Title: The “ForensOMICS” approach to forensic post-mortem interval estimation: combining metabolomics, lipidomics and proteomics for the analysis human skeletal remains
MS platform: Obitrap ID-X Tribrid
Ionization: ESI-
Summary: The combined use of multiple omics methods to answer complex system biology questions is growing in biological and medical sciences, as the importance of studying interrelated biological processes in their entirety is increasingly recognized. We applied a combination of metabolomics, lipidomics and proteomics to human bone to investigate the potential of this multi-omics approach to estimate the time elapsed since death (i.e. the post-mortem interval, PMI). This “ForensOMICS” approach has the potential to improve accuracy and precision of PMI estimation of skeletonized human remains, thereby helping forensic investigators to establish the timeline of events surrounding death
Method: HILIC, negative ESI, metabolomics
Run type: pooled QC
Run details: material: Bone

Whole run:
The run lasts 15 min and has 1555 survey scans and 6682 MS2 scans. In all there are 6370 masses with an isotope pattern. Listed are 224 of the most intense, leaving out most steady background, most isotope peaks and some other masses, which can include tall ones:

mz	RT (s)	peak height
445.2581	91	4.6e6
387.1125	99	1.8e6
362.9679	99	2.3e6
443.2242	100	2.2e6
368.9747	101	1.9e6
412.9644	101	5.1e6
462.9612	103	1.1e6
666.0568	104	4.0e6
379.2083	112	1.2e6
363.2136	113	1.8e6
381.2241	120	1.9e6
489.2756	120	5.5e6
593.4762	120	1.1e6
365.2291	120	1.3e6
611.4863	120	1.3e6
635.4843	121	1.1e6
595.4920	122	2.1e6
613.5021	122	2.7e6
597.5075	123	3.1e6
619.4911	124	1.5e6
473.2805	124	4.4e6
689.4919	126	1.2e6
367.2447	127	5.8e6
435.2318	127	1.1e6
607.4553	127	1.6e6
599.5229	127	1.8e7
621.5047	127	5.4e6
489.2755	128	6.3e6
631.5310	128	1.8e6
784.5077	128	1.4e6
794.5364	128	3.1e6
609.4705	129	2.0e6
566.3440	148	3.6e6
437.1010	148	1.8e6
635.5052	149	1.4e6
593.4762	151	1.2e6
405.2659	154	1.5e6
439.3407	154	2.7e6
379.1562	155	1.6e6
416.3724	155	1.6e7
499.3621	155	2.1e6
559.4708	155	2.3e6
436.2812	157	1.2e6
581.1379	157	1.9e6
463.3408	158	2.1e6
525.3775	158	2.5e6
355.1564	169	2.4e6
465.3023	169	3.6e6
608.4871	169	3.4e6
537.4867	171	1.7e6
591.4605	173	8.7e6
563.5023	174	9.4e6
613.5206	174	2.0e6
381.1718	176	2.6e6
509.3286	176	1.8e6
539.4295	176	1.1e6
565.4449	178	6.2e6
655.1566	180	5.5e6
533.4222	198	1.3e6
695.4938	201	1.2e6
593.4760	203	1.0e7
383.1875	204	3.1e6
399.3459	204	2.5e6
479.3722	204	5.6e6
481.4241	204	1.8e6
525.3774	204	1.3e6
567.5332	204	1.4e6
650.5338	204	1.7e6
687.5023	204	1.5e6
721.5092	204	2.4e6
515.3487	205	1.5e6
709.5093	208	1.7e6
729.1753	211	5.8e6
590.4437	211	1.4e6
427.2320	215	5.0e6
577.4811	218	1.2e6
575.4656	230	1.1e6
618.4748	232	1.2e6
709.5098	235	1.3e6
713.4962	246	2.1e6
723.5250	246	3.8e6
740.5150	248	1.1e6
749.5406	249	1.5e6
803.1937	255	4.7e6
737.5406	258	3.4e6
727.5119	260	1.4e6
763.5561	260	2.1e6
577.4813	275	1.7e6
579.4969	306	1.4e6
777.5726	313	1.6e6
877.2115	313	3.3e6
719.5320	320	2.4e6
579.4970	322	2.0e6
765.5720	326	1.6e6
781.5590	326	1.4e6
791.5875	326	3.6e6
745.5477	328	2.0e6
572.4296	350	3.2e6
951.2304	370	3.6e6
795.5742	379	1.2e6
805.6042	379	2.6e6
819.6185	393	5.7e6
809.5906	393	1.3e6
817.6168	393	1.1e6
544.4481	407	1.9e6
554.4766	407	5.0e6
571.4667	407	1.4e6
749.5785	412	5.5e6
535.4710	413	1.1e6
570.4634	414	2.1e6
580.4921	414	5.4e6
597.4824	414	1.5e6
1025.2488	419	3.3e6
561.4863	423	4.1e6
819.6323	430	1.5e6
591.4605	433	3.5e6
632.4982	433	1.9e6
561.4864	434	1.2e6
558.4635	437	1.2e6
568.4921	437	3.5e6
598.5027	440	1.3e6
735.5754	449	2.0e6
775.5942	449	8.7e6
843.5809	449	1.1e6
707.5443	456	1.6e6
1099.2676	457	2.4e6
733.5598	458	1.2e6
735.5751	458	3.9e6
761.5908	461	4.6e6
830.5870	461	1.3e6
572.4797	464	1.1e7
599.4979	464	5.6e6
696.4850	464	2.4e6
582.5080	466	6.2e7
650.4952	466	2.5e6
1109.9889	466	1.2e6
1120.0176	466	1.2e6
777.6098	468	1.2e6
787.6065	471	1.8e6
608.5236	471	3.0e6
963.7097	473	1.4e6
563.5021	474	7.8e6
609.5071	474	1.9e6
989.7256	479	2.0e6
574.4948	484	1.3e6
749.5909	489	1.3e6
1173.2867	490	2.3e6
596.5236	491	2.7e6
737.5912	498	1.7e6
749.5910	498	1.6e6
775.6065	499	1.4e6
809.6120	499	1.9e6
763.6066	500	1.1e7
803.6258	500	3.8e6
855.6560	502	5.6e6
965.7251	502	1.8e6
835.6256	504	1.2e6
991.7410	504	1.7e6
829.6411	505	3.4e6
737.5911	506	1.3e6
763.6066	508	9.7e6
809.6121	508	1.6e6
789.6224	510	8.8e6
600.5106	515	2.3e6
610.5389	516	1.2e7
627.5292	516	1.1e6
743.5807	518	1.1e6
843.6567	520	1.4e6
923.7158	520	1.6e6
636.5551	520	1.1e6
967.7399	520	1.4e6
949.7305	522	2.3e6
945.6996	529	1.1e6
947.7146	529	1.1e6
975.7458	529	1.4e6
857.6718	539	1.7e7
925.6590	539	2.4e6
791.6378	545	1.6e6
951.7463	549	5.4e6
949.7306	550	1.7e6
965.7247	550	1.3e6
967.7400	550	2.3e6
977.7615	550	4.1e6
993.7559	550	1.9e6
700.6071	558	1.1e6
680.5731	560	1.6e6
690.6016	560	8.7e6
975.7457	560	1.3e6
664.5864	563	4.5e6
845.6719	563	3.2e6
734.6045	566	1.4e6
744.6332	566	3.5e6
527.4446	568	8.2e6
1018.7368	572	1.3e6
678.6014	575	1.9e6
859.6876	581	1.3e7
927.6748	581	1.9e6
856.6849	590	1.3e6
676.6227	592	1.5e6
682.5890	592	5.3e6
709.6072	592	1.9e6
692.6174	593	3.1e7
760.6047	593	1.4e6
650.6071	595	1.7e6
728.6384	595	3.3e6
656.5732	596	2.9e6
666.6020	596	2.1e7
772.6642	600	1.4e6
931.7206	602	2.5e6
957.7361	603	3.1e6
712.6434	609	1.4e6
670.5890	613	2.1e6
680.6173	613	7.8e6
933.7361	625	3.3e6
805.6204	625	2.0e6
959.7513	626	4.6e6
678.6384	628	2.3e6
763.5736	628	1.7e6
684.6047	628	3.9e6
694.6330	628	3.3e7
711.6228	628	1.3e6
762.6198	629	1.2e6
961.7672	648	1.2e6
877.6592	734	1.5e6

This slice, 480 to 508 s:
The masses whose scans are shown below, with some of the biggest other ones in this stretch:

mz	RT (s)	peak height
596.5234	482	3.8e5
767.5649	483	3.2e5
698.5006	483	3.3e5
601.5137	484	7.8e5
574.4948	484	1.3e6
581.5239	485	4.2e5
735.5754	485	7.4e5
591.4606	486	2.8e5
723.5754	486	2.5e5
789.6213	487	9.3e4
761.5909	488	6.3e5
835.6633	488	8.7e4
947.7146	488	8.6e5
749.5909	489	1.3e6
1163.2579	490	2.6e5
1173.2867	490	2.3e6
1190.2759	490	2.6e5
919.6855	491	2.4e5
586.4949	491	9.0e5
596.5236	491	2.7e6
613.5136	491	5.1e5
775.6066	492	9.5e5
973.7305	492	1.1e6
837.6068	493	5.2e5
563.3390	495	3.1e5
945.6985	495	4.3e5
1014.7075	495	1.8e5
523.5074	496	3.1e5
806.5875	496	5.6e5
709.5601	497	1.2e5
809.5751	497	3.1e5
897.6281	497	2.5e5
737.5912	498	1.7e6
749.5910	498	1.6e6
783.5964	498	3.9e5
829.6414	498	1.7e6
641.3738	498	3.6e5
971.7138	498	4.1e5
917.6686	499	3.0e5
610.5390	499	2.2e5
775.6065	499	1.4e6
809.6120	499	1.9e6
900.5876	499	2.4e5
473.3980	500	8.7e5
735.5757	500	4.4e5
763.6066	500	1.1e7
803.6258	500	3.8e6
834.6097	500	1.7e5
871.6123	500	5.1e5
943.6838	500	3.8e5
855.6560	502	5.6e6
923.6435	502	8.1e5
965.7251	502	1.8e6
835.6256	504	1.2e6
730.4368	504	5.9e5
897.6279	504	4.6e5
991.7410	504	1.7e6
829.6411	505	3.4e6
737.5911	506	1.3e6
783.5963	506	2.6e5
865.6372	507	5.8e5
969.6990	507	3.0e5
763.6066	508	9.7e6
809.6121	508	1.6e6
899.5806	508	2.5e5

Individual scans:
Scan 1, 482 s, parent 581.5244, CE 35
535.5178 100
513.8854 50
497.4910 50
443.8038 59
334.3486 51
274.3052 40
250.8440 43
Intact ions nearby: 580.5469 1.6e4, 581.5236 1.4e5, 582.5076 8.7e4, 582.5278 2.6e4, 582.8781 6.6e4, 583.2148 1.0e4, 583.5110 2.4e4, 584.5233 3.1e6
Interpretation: Ion formula probably C35H69N2O4-.
Peak formulas, by exact mass: m/z 334.3486 C23H44N-; m/z 497.4910 C32H65O3- loss of C3H4N2O; m/z 535.5178 C34H67N2O2- loss of CH2O2

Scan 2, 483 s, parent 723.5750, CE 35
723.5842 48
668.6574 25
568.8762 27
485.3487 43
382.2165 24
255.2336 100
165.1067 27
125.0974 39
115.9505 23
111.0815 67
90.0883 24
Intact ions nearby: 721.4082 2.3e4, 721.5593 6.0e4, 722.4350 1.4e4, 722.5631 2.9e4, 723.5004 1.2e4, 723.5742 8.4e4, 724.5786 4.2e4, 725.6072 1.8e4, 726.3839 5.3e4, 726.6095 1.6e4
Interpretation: Ion formula probably C43H79O8-.
Peak formulas, by exact mass: m/z 111.0815 C7H11O-; m/z 125.0974 C8H13O-; m/z 255.2336 C16H31O2-; m/z 485.3487 C27H49O7-

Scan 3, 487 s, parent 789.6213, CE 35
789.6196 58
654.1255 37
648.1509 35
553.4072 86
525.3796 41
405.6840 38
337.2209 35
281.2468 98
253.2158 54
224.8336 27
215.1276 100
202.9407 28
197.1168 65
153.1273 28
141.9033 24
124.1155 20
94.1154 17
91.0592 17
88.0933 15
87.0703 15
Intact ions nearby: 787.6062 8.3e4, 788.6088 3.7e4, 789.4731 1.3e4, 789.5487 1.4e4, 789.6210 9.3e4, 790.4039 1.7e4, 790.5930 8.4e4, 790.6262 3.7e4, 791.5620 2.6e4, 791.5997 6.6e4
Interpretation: Ion formula probably C48H85O8-.
Peak formulas, by exact mass: m/z 153.1273 C10H17O-; m/z 197.1168 C11H17O3-; m/z 215.1276 C11H19O4-; m/z 253.2158 C16H29O2-; m/z 281.2468 C18H33O2-; m/z 337.2209 C16H33O7-; m/z 525.3796 C30H53O7-; m/z 553.4072 C32H57O7-; m/z 789.6196 C48H85O8- precursor

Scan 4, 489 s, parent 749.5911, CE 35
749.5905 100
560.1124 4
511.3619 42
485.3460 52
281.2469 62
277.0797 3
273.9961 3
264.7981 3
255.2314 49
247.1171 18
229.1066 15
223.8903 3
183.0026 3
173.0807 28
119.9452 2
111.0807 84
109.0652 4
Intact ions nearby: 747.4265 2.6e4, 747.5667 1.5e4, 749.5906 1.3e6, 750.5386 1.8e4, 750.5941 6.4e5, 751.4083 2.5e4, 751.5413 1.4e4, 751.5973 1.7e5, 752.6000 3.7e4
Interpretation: Ion C45H81O8-, likely [M-H]- of C45H82O8; structure open.
Peak formulas, by exact mass: m/z 109.0652 C7H9O-; m/z 111.0807 C7H11O-; m/z 173.0807 C8H13O4-; m/z 229.1066 C11H17O5-; m/z 247.1171 C11H19O6-; m/z 255.2314 C16H31O2-; m/z 281.2469 C18H33O2-; m/z 485.3460 C27H49O7-; m/z 511.3619 C29H51O7-; m/z 749.5905 C45H81O8- precursor

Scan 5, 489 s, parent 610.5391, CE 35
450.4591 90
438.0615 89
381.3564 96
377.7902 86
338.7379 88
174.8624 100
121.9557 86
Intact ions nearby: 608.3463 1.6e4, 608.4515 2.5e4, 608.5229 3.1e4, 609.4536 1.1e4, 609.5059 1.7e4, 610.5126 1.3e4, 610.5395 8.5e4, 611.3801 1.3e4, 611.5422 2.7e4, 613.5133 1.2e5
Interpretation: Ion formula probably C37H72NO5-. A better scan would help confirm this. Much of the strong signal is not assigned to this ion.

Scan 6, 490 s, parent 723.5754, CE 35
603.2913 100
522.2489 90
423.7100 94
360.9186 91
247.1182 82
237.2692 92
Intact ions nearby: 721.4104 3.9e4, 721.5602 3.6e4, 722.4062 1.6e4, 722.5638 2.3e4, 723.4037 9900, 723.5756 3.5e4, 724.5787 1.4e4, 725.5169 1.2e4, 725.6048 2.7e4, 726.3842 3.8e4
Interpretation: The ion is C43H79O8-. A better scan would help confirm this. Much of the strong signal is not assigned to this ion.

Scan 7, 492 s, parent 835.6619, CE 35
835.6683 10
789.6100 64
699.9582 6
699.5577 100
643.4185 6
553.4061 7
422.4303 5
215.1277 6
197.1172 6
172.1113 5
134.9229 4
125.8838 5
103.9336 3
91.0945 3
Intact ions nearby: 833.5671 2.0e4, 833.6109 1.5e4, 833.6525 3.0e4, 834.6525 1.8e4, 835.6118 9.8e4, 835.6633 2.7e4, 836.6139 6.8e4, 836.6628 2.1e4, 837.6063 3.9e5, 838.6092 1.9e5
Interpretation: Ion formula probably C50H91O9-. A better scan would help confirm this. Much of the strong signal is not assigned to this ion. The spectrum may be mixed.

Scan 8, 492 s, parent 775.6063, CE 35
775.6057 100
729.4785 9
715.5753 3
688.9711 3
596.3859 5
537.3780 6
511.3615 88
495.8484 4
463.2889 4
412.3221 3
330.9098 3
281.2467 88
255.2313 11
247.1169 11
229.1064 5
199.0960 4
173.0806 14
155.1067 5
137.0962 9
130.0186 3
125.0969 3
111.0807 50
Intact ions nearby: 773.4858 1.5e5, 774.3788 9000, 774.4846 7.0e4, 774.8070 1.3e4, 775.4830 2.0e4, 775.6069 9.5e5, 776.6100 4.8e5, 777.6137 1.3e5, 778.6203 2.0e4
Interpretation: Ion formula probably C47H83O8-.
Peak formulas, by exact mass: m/z 111.0807 C7H11O-; m/z 137.0962 C9H13O-; m/z 155.1067 C9H15O2-; m/z 173.0806 C8H13O4-; m/z 199.0960 C10H15O4-; m/z 229.1064 C11H17O5-; m/z 247.1169 C11H19O6-; m/z 255.2313 C16H31O2-; m/z 281.2467 C18H33O2-; m/z 511.3615 C29H51O7-; m/z 537.3780 C31H53O7-; m/z 775.6057 C47H83O8- precursor

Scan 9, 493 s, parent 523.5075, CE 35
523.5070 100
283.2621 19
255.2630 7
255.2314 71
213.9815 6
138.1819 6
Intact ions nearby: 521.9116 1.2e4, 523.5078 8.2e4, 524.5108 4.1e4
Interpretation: Ion formula probably C34H67O3-.
Structure candidates for C34H68O3 [M-H]-, most likely first: 12-hydroxyoctadecyl hexadecanoate, CCCCCCCCCCCCCCCC(=O)OCCCCCCCCCCCC(O)CCCCCC: 0.26; 7-hydroxyoctadecyl hexadecanoate, CCCCCCCCCCCCCCCC(=O)OCCCCCCC(O)CCCCCCCCCCC: 0.08; 18-hydroxyoctadecyl hexadecanoate, CCCCCCCCCCCCCCCC(=O)OCCCCCCCCCCCCCCCCCCO: 0.06; 5-hydroxyhexadecyl octadecanoate, CCCCCCCCCCCCCCCCCC(=O)OCCCCC(O)CCCCCCCCCCC: 0.04; something else: 0.56
Peak formulas, by exact mass: m/z 255.2314 C16H31O2-; m/z 283.2621 C18H35O2-; m/z 523.5070 C34H67O3- precursor

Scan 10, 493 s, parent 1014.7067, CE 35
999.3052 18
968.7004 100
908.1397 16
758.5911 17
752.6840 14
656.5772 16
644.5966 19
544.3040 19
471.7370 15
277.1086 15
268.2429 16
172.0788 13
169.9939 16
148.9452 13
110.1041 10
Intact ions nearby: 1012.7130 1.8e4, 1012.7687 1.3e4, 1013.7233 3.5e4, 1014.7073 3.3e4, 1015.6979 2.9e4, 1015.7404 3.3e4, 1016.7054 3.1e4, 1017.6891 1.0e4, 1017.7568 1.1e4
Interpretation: Ion formula probably C59H101NO10P-. A better scan would help confirm this.
Peak formulas, by exact mass: m/z 277.1086 C15H17O5-; m/z 644.5966 C42H78NO3-; m/z 968.7004 C58H99NO8P- loss of CH2O2

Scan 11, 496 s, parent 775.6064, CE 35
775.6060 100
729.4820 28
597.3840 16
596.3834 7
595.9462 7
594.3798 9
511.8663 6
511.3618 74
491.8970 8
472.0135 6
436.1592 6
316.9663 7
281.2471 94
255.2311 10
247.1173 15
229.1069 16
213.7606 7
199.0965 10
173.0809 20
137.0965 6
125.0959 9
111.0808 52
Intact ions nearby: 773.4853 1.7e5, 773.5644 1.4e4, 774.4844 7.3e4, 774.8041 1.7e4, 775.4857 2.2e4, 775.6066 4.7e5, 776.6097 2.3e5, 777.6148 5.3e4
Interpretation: Ion formula probably C47H83O8-.
Peak formulas, by exact mass: m/z 111.0808 C7H11O-; m/z 125.0959 C8H13O-; m/z 137.0965 C9H13O-; m/z 173.0809 C8H13O4-; m/z 199.0965 C10H15O4-; m/z 229.1069 C11H17O5-; m/z 247.1173 C11H19O6-; m/z 255.2311 C16H31O2-; m/z 281.2471 C18H33O2-; m/z 511.3618 C29H51O7-; m/z 775.6060 C47H83O8- precursor

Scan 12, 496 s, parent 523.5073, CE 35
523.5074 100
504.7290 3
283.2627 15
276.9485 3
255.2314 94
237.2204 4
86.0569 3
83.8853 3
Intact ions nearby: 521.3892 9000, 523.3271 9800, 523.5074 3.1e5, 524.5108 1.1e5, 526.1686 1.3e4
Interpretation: Ion C34H67O3-, likely [M-H]- of C34H68O3; structure open.
Structure candidates for C34H68O3 [M-H]-, most likely first: 12-hydroxyoctadecyl hexadecanoate, CCCCCCCCCCCCCCCC(=O)OCCCCCCCCCCCC(O)CCCCCC: 0.07; 7-hydroxyoctadecyl hexadecanoate, CCCCCCCCCCCCCCCC(=O)OCCCCCCC(O)CCCCCCCCCCC: 0.06; something else: 0.87
Peak formulas, by exact mass: m/z 237.2204 C16H29O-; m/z 255.2314 C16H31O2-; m/z 283.2627 C18H35O2-; m/z 523.5074 C34H67O3- precursor

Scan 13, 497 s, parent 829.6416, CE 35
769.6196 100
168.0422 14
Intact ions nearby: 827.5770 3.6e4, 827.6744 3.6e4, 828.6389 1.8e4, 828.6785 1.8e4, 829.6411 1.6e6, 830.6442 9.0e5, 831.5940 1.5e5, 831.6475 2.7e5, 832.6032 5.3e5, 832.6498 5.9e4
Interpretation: Lipid SM 40:2;O2 (C45H89N2O6P, [M+HCOO]-); chains and positions are not fixed.
Peak formulas, by exact mass: m/z 168.0422 C4H11NO4P-; m/z 769.6196 C44H86N2O6P- loss of C2H4O2

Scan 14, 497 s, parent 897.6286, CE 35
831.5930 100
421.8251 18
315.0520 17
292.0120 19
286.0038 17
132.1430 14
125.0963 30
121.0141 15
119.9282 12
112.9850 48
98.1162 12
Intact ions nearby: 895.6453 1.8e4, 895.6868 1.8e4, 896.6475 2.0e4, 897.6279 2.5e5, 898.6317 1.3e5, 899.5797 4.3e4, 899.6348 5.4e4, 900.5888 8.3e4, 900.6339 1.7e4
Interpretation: Appears at about the same time as scan 13, and together they fit one molecule, C45H89N2O6P, as [M+HCOO]- there and [M+HCOO+HCOONa]- here. The ion is then C47H91N2NaO10P-.

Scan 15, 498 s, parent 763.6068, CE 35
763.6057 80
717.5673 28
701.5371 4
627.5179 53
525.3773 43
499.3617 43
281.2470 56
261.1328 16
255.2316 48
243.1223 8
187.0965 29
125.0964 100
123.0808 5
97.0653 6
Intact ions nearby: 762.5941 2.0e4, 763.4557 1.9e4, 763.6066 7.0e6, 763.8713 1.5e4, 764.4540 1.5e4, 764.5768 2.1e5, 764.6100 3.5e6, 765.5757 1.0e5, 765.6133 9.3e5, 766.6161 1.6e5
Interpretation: Ion formula probably C46H83O8-.
Peak formulas, by exact mass: m/z 97.0653 C6H9O-; m/z 123.0808 C8H11O-; m/z 125.0964 C8H13O-; m/z 187.0965 C9H15O4-; m/z 243.1223 C12H19O5-; m/z 255.2316 C16H31O2-; m/z 261.1328 C12H21O6-; m/z 281.2470 C18H33O2-; m/z 499.3617 C28H51O7-; m/z 525.3773 C30H53O7-; m/z 627.5179 C37H71O7-; m/z 701.5371 C43H73O7-; m/z 717.5673 C44H77O7- loss of C2H6O; m/z 763.6057 C46H83O8- precursor

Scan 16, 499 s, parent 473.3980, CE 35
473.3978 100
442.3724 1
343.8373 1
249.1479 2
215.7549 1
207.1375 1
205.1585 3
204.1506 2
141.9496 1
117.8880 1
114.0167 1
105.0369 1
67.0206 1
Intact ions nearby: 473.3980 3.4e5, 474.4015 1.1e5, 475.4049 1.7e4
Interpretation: Ion formula probably C31H53O3-. A better scan would help confirm this.
Structure candidates for C31H54O3 [M-H]-, most likely first: hexadecyl 3,5-ditert-butyl-4-hydroxybenzoate, CCCCCCCCCCCCCCCCOC(=O)c1cc(C(C)(C)C)c(O)c(C(C)(C)C)c1: 0.21; hexadecan-7-yl 3,5-dibutyl-4-hydroxybenzoate, CCCCCCCCCC(CCCCCC)OC(=O)c1cc(CCCC)c(O)c(CCCC)c1: 0.08; hexadecyl 3,5-dibutyl-4-hydroxybenzoate, CCCCCCCCCCCCCCCCOC(=O)c1cc(CCCC)c(O)c(CCCC)c1: 0.08; hexadecyl 3,5-ditert-butyl-2-hydroxybenzoate, CCCCCCCCCCCCCCCCOC(=O)c1cc(C(C)(C)C)cc(C(C)(C)C)c1O: 0.08; hexadecyl 4-hydroxy-3,5-bis(2-methylpropyl)benzoate, CCCCCCCCCCCCCCCCOC(=O)c1cc(CC(C)C)c(O)c(CC(C)C)c1: 0.08; something else: 0.47
Peak formulas, by exact mass: m/z 205.1585 C14H21O-; m/z 207.1375 C13H19O2-; m/z 249.1479 C15H21O3-; m/z 473.3978 C31H53O3- precursor

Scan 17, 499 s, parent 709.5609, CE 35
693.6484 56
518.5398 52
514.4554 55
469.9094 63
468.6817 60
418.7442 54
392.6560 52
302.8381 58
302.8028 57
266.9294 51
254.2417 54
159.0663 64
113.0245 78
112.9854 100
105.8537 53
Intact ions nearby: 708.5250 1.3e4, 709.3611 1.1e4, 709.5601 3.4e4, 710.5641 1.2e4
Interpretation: Ion formula probably C42H77O8-. This ion alone may not settle the call. Much of the strong signal is not assigned to this ion.

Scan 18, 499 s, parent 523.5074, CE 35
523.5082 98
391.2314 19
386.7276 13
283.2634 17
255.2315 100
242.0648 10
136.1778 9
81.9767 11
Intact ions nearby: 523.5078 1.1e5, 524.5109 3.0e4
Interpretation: Ion C34H67O3-, likely [M-H]- of C34H68O3; structure open. A better scan would help confirm this.
Structure candidates for C34H68O3 [M-H]-, most likely first: 12-hydroxyoctadecyl hexadecanoate, CCCCCCCCCCCCCCCC(=O)OCCCCCCCCCCCC(O)CCCCCC: 0.07; 7-hydroxyoctadecyl hexadecanoate, CCCCCCCCCCCCCCCC(=O)OCCCCCCC(O)CCCCCCCCCCC: 0.05; something else: 0.88
Peak formulas, by exact mass: m/z 255.2315 C16H31O2-; m/z 283.2634 C18H35O2-; m/z 523.5082 C34H67O3- precursor

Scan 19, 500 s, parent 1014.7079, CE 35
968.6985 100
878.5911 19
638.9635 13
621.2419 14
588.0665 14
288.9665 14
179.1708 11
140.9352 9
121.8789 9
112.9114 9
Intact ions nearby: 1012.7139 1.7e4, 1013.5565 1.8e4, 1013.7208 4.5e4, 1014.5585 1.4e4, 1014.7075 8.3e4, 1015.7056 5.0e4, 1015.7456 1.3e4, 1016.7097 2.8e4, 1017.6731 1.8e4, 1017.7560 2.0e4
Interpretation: Ion formula probably C59H101NO10P-. A better scan would help confirm this.
Peak formulas, by exact mass: m/z 878.5911 C49H85NO10P-; m/z 968.6985 C58H99NO8P- loss of CH2O2

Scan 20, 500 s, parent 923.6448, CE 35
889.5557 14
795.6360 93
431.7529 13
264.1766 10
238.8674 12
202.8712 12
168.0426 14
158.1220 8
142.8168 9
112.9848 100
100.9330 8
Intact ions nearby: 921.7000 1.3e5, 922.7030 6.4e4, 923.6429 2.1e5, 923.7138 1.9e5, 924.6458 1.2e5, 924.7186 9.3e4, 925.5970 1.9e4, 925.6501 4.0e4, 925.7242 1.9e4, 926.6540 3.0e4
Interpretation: Ion formula probably C49H93N2NaO10P-. This ion alone may not settle the call.
Peak formulas, by exact mass: m/z 112.9848 C2H2NaO4-; m/z 264.1766 C19H22N-

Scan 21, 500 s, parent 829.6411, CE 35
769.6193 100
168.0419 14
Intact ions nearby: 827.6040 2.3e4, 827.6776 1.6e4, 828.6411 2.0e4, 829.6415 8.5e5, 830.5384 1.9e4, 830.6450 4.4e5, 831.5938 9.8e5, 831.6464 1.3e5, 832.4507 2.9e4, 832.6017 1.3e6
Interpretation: Probably SM 40:2;O2, C45H89N2O6P, as [M+HCOO]-.
Peak formulas, by exact mass: m/z 168.0419 C4H11NO4P-; m/z 769.6193 C44H86N2O6P- loss of C2H4O2

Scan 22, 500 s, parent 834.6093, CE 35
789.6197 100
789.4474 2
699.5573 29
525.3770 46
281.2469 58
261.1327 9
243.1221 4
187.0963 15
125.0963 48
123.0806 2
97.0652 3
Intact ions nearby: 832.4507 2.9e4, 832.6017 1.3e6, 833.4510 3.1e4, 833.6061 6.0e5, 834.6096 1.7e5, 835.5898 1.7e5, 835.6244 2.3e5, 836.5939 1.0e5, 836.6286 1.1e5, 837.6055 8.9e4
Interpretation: Ion formula probably C45H87NO10P-. What was isolated is the M+2 isotope of that ion.

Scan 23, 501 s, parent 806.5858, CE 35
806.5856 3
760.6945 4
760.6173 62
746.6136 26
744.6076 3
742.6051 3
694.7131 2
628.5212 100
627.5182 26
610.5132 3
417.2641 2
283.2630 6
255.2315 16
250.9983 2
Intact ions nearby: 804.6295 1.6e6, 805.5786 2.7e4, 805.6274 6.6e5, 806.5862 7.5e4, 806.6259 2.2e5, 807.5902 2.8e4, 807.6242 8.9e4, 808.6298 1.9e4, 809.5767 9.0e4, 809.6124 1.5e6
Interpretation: Probably PC 34:0, C42H84NO8P, as [M+HCOO]-. A better scan would help confirm this. The spectrum may be mixed.
Peak formulas, by exact mass: m/z 255.2315 C16H31O2-; m/z 283.2630 C18H35O2-; m/z 627.5182 C37H71O7-; m/z 806.5856 C43H85NO10P- precursor

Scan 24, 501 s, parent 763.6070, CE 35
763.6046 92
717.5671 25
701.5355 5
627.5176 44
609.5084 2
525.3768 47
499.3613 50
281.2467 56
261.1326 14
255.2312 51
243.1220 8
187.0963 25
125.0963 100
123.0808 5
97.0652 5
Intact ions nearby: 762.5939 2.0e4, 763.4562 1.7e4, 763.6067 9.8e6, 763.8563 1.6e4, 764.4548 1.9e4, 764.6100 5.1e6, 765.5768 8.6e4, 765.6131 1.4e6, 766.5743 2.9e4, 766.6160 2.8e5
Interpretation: Ion formula probably C46H83O8-.
Peak formulas, by exact mass: m/z 97.0652 C6H9O-; m/z 123.0808 C8H11O-; m/z 125.0963 C8H13O-; m/z 187.0963 C9H15O4-; m/z 243.1220 C12H19O5-; m/z 255.2312 C16H31O2-; m/z 261.1326 C12H21O6-; m/z 281.2467 C18H33O2-; m/z 499.3613 C28H51O7-; m/z 525.3768 C30H53O7-; m/z 627.5176 C37H71O7-; m/z 701.5355 C43H73O7-; m/z 717.5671 C44H77O7- loss of C2H6O; m/z 763.6046 C46H83O8- precursor

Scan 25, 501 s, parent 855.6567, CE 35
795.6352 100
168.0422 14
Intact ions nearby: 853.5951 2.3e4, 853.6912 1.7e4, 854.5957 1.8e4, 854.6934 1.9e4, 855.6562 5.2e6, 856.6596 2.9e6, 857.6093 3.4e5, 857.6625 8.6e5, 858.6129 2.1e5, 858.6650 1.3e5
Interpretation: Lipid SM 42:3;O2 (C47H91N2O6P, [M+HCOO]-); chains and positions are not fixed.
Peak formulas, by exact mass: m/z 168.0422 C4H11NO4P-; m/z 795.6352 C46H88N2O6P- loss of C2H4O2

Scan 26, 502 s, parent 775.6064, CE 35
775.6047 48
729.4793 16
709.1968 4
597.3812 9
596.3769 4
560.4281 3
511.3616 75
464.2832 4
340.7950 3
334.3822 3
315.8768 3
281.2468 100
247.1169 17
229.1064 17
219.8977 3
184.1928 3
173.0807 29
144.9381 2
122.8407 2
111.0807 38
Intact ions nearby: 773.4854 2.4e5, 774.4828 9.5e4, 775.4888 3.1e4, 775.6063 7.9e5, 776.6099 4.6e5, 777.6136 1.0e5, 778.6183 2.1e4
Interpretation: Ion formula probably C47H83O8-.
Peak formulas, by exact mass: m/z 111.0807 C7H11O-; m/z 173.0807 C8H13O4-; m/z 229.1064 C11H17O5-; m/z 247.1169 C11H19O6-; m/z 281.2468 C18H33O2-; m/z 511.3616 C29H51O7-; m/z 775.6047 C47H83O8- precursor

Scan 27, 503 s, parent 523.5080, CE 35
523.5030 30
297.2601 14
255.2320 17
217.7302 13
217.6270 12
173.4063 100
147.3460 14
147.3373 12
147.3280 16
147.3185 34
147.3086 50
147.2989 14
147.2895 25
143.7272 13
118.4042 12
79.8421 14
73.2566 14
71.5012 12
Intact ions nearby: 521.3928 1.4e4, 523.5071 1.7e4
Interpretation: The ion is C34H67O3-. A better scan would help confirm this. Much of the strong signal is not assigned to this ion.

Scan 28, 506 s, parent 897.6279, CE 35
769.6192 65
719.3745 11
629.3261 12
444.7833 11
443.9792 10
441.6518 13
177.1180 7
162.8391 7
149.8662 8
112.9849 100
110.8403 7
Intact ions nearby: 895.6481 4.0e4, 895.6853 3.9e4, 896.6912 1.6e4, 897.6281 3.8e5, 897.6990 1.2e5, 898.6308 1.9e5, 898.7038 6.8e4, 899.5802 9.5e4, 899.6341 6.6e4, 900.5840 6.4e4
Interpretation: Appears at about the same time as scan 21, and together they fit one molecule, C45H89N2O6P, as [M+HCOO]- there and [M+HCOO+HCOONa]- here. The ion is then C47H91N2NaO10P-.
Peak formulas, by exact mass: m/z 112.9849 C2H2NaO4-

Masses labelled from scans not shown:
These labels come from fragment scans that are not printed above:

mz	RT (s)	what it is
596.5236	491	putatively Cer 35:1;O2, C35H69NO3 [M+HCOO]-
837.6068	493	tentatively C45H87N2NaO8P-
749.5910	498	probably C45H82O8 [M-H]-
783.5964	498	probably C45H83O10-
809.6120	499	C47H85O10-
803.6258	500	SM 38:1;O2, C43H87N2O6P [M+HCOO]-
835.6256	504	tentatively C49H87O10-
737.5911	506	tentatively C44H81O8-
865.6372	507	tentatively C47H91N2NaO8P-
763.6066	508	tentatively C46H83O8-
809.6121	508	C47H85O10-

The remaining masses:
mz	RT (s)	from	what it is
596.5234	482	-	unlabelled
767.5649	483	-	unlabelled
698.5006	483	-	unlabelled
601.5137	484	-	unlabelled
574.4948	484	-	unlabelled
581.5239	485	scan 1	tentatively C35H69N2O4-
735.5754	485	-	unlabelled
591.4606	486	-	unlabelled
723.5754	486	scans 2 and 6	tentatively C43H79O8-
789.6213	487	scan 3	tentatively C48H85O8-
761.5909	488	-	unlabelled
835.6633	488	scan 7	tentatively C50H91O9- (the spectrum may be mixed)
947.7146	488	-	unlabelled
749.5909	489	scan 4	probably C45H82O8 [M-H]-
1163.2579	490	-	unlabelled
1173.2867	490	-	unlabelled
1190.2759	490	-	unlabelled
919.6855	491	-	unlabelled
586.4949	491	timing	probably [M+Cl]- of the molecule that gives 596.5236 (putatively Cer 35:1;O2)
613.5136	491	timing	probably [M+NO3]- of the molecule that gives 596.5236 (putatively Cer 35:1;O2)
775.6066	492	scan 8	tentatively C47H83O8-
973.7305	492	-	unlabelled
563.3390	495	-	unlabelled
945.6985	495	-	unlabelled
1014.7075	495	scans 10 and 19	tentatively C59H101NO10P-
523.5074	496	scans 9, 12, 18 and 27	probably C34H68O3 [M-H]-
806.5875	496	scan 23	likely PC 34:0, C42H84NO8P [M+HCOO]- (the spectrum may be mixed)
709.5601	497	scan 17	tentatively C42H77O8- (the spectrum may be mixed)
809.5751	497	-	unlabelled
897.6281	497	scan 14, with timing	probably [M+HCOO+HCOONa]- of the molecule that gives 829.6414 (SM 40:2;O2)
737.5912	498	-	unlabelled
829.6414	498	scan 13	SM 40:2;O2, C45H89N2O6P [M+HCOO]-
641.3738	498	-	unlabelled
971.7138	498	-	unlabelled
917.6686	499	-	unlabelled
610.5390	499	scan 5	tentatively C37H72NO5- (the spectrum may be mixed)
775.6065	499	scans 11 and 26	tentatively C47H83O8-
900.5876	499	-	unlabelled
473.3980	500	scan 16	tentatively C31H53O3-
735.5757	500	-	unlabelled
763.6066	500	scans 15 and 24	tentatively C46H83O8-
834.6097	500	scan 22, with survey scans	probably an isotope peak of 832.6020
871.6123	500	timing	probably [M+HCOO+HCOONa]- of the molecule that gives 803.6258 (SM 38:1;O2)
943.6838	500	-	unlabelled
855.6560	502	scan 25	SM 42:3;O2, C47H91N2O6P [M+HCOO]-
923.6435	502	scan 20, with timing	probably [M+HCOO+HCOONa]- of the molecule that gives 855.6560 (SM 42:3;O2)
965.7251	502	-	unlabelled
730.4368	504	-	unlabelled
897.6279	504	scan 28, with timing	probably [M+HCOO+HCOONa]- of the molecule that gives 829.6411 (likely SM 40:2;O2)
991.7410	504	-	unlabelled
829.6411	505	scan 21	likely SM 40:2;O2, C45H89N2O6P [M+HCOO]-
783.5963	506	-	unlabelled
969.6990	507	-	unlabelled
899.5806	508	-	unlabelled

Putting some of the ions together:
- At 491 s, 3 masses probably come from one molecule, putatively Cer 35:1;O2 (C35H69NO3): 596.5236 [M+HCOO]-, 586.4949 [M+Cl]- and 613.5136 [M+NO3]-.
- At 498 s, 2 masses probably come from one molecule, SM 40:2;O2 (C45H89N2O6P): 829.6414 [M+HCOO]- and 897.6281 [M+HCOO+HCOONa]-.
- At 500 s, 2 masses probably come from one molecule, SM 38:1;O2 (C43H87N2O6P): 803.6258 [M+HCOO]- and 871.6123 [M+HCOO+HCOONa]-.
- At 502 s, 2 masses probably come from one molecule, SM 42:3;O2 (C47H91N2O6P): 855.6560 [M+HCOO]- and 923.6435 [M+HCOO+HCOONa]-.
- At 505 s, 2 masses probably come from one molecule, likely SM 40:2;O2 (C45H89N2O6P): 829.6411 [M+HCOO]- and 897.6279 [M+HCOO+HCOONa]-.